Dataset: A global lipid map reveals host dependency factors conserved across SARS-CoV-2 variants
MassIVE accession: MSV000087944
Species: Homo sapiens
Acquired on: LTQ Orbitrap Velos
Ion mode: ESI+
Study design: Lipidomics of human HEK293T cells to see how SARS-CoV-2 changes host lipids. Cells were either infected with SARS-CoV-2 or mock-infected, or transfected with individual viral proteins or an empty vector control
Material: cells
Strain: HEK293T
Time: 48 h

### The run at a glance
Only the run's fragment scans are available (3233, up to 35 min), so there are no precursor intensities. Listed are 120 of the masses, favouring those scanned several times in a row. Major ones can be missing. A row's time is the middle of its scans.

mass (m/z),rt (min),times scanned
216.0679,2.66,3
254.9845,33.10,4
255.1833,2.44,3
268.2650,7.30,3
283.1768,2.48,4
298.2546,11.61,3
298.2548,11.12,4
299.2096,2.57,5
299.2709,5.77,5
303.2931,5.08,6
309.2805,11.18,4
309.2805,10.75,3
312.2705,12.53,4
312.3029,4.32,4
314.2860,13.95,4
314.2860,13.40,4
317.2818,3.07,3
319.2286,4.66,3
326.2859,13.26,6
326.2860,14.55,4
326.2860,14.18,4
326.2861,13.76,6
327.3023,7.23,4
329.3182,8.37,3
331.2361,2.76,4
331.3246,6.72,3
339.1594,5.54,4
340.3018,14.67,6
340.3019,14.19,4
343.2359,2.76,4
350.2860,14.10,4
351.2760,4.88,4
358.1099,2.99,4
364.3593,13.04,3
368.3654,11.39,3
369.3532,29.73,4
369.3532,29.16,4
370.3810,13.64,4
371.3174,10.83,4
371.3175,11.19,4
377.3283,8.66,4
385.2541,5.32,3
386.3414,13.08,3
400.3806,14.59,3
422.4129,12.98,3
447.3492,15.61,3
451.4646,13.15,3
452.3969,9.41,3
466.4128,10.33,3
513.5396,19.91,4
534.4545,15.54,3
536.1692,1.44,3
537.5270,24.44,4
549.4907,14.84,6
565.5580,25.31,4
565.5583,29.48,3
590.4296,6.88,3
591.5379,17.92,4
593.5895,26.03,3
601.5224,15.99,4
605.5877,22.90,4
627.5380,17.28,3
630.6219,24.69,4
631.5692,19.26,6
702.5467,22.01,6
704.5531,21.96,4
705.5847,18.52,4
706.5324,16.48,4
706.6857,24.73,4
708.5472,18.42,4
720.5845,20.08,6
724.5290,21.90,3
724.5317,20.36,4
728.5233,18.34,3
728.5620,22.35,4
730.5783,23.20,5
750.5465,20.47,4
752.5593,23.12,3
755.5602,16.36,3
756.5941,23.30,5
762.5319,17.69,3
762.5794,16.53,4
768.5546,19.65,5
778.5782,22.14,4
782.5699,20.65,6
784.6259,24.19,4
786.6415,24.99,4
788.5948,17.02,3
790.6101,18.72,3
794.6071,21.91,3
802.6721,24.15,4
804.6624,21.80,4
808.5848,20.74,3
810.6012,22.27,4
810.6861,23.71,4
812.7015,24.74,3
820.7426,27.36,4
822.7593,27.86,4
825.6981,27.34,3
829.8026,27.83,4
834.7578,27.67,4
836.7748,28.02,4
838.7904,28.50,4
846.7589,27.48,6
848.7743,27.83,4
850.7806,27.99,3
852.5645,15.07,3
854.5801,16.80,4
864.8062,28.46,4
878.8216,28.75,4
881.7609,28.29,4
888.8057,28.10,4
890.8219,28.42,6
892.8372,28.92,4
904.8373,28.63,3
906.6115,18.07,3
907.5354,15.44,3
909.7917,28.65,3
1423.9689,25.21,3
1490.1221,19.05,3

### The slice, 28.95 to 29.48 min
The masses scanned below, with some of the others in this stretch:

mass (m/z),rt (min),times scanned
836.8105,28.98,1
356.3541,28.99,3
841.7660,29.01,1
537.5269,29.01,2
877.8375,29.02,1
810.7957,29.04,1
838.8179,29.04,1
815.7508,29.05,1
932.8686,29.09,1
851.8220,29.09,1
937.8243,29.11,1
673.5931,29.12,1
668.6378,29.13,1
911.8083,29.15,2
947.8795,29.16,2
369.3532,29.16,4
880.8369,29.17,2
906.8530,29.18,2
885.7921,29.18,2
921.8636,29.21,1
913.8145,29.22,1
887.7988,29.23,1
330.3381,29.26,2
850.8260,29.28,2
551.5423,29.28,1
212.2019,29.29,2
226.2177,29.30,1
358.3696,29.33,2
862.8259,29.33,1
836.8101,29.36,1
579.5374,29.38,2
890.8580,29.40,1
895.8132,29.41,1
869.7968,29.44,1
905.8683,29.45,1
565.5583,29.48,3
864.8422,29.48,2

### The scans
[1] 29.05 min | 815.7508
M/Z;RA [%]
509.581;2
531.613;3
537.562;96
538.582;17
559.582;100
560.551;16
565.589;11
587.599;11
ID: Best ion formula, uncertain: C51H100NaO5+. Another ion of the same compound would help confirm this.

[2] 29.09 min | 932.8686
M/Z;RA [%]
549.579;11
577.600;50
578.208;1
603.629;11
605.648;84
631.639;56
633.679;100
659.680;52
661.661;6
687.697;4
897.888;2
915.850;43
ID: Best ion formula, uncertain: C59H114NO6+.

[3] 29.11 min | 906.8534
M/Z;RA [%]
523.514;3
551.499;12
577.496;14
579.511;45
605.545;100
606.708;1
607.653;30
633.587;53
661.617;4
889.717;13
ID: Composition C57H112NO6+; not identified further.

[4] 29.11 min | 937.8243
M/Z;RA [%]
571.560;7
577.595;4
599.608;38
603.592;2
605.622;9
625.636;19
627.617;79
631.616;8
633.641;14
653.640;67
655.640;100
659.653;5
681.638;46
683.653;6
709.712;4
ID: Composition C59H110NaO6+; not identified further. A better scan would help confirm this.

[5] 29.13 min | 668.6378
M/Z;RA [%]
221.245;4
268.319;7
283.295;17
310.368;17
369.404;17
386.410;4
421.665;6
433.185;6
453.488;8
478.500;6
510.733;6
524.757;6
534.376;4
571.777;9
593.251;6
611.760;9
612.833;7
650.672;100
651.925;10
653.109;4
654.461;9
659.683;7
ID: Best ion formula, uncertain: C45H82NO2+. A better scan would help confirm this.

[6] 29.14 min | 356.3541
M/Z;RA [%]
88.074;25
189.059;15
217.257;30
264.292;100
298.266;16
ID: Composition C22H46NO2+; not identified further.

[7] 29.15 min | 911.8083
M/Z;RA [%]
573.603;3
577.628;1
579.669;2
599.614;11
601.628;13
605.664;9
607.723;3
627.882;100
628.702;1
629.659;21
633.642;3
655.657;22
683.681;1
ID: Composition C57H108NaO6+; not identified further. A better scan would help confirm this.

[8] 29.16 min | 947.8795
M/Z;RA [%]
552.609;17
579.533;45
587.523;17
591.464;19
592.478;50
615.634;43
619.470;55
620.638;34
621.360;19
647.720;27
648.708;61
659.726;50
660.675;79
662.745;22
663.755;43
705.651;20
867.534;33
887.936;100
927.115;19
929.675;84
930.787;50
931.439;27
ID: Best ion formula, uncertain: C59H115N2O6+. Another ion of the same compound would help confirm this.

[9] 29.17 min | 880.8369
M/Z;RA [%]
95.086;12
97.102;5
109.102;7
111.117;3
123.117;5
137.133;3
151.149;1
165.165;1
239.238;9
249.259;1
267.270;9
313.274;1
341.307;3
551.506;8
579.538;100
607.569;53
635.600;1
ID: Level 3: TG 52:0 | C55H106O6 | [M+NH4]+. Only the total of carbons and double bonds is known.
Peak formulas, by exact mass: 95.086 C7H11+; 97.102 C7H13+; 109.102 C8H13+; 123.117 C9H15+; 239.238 C16H31O+; 267.270 C18H35O+; 551.506 C35H67O4+; 579.538 C37H71O4+; 607.569 C39H75O4+

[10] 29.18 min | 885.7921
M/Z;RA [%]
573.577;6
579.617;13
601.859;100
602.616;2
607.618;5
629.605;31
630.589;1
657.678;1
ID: Elutes with scan 9, and the two masses fit one molecule, C55H106O6, as [M+NH4]+ there and [M+Na]+ here. The ion is then C55H106NaO6+.

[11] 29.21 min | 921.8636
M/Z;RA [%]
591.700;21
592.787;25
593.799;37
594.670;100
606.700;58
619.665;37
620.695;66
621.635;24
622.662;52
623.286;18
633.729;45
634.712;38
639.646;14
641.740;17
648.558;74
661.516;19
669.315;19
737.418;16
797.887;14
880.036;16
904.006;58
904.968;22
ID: Best ion formula, uncertain: C57H113N2O6+. Another ion of the same compound would help confirm this.

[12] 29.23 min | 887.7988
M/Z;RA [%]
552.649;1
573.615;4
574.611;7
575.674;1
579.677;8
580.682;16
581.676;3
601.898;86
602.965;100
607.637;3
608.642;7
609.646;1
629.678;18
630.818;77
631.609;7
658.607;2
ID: Best ion formula, uncertain: C55H106NaO6+. The selected precursor is its M+2 isotope peak.

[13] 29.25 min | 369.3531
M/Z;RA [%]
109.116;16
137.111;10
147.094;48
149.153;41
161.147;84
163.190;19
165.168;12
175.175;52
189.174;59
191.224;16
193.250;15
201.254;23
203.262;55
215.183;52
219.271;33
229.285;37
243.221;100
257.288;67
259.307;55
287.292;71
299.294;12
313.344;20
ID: Composition C27H45+; not identified further. A better scan would help confirm this. Much of the strong signal is not assigned to this ion.

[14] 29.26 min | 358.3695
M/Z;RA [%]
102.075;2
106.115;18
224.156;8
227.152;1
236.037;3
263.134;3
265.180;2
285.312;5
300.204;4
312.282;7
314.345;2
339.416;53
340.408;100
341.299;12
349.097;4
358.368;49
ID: Best ion formula, uncertain: C22H48NO2+.

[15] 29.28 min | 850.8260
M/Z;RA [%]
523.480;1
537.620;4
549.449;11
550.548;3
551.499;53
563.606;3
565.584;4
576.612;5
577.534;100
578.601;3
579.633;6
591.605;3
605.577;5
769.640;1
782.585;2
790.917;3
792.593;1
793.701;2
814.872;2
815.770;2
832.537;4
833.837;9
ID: Composition C54H108NO5+; not identified further. Much of the strong signal is not assigned to this ion.

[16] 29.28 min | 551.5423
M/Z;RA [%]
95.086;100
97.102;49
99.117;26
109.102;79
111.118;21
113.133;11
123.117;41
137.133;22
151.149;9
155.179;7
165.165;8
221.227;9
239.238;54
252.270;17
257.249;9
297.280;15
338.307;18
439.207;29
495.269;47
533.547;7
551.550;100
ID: Candidate ion formulas, none certain: C36H71O3+, score 0.65. The first would be C36H70O3 as [M+H]+. Assuming C36H71O3+: fragment formulas: 297.280 C19H37O2+, 257.249 C16H33O2+, 239.238 C16H31O+, 221.227 C16H29+, 165.165 C12H21+, 151.149 C11H19+, 137.133 C10H17+, 123.117 C9H15+, 113.133 C8H17+, 111.118 C8H15+, 109.102 C8H13+, 99.117 C7H15+, 97.102 C7H13+, 95.086 C7H11+.

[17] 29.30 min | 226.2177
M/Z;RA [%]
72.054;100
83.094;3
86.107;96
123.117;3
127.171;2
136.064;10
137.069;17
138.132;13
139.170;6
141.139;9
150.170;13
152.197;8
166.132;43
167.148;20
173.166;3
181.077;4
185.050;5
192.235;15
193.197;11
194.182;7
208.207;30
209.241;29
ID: Best ion formula, uncertain: C14H28NO+. Much of the strong signal is not assigned to this ion.

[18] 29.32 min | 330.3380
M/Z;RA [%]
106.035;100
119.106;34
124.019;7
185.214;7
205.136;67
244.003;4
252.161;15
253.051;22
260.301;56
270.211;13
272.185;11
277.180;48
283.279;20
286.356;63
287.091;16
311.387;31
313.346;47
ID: Best ion formula, uncertain: C20H44NO2+. Much of the strong signal is not assigned to this ion.

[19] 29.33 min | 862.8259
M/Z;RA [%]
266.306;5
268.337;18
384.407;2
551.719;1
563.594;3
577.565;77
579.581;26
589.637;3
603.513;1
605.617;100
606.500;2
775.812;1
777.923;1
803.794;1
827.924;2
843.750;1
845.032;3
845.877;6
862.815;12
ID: Best ion formula, uncertain: C55H108NO5+. A better scan would help confirm this.

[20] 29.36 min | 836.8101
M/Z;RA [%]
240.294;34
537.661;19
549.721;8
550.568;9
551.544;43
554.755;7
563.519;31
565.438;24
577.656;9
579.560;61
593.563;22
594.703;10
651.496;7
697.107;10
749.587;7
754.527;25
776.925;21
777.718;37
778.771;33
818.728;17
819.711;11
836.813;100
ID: Best ion formula, uncertain: C53H106NO5+.

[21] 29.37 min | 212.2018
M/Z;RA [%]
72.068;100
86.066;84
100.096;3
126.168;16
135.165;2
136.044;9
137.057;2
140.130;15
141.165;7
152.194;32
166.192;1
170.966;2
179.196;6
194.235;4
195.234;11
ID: Best ion formula, uncertain: C13H26NO+. Much of the strong signal is not assigned to this ion.

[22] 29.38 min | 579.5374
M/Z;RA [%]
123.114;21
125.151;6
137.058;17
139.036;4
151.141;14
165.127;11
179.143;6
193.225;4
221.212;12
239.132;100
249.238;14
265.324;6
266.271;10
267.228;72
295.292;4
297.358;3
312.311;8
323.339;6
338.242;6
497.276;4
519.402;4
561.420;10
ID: Composition C37H71O4+; not identified further. A better scan would help confirm this. Much of the strong signal is not assigned to this ion.

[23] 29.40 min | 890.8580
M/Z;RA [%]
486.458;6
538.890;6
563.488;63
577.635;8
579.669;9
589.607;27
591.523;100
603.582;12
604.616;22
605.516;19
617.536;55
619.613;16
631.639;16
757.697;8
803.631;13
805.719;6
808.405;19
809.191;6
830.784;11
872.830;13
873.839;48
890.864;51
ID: Best ion formula, uncertain: C57H112NO5+.

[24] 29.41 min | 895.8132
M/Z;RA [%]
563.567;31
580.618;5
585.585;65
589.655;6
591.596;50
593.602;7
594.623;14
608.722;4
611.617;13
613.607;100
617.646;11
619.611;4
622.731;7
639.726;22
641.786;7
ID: Composition C57H108NaO5+; not identified further. Another ion of the same compound would help confirm this.

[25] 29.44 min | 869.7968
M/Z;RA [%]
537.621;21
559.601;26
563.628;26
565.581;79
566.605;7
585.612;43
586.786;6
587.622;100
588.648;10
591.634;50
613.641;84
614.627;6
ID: Best ion formula, uncertain: C55H106NaO5+. Another ion of the same compound would help confirm this.

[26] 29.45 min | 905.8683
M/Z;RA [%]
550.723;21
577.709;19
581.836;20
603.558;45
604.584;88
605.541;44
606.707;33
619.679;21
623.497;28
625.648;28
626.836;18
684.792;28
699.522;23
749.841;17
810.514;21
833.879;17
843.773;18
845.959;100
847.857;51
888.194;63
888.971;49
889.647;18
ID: Best ion formula, uncertain: C57H113N2O5+. Another ion of the same compound would help confirm this.

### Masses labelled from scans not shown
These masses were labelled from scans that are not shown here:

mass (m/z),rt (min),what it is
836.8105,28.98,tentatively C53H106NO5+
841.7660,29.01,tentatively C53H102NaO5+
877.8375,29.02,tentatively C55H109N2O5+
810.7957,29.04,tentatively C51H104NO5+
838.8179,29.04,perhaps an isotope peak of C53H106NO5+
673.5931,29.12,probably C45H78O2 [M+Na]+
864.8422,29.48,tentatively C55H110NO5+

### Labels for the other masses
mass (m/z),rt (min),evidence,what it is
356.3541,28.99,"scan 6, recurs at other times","probably C22H46NO2+ (perhaps background, or a peak's tail)"
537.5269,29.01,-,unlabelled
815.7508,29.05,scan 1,tentatively C51H100NaO5+
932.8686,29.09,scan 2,tentatively C59H114NO6+
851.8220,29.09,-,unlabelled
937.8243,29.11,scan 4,probably C59H110NaO6+
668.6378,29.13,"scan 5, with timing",probably [M+NH4]+ of the molecule that gives 673.5931 (C45H78O2)
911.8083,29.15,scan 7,probably C57H108NaO6+
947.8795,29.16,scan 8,tentatively C59H115N2O6+
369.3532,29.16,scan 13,probably C27H45+ (the spectrum may be mixed)
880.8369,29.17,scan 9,"TG 52:0, C55H106O6 [M+NH4]+"
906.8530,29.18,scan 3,probably C57H112NO6+
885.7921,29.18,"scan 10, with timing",probably [M+Na]+ of the molecule that gives 880.8369 (TG 52:0)
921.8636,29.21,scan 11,tentatively C57H113N2O6+
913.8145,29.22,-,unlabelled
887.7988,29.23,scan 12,perhaps an isotope peak of C55H106NaO6+
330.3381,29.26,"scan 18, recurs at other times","tentatively C20H44NO2+ (the spectrum may be mixed) (perhaps background, or a peak's tail)"
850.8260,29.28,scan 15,probably C54H108NO5+ (the spectrum may be mixed)
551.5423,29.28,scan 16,unlabelled
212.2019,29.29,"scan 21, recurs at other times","tentatively C13H26NO+ (the spectrum may be mixed) (perhaps background, or a peak's tail)"
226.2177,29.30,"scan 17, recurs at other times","tentatively C14H28NO+ (the spectrum may be mixed) (perhaps background, or a peak's tail)"
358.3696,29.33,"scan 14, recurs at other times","tentatively C22H48NO2+ (perhaps background, or a peak's tail)"
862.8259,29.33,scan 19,tentatively C55H108NO5+
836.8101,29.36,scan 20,tentatively C53H106NO5+
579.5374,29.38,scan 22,probably C37H71O4+ (the spectrum may be mixed)
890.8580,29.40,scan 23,tentatively C57H112NO5+
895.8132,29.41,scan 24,probably C57H108NaO5+
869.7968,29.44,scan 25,tentatively C55H106NaO5+
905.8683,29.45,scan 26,tentatively C57H113N2O5+
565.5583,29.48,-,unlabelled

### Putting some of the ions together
- At 29.12 min, 2 masses probably come from one molecule, C45H78O2: 673.5931 [M+Na]+ and 668.6378 [M+NH4]+.
- At 29.17 min, 2 masses probably come from one molecule, TG 52:0 (C55H106O6): 880.8369 [M+NH4]+ and 885.7921 [M+Na]+.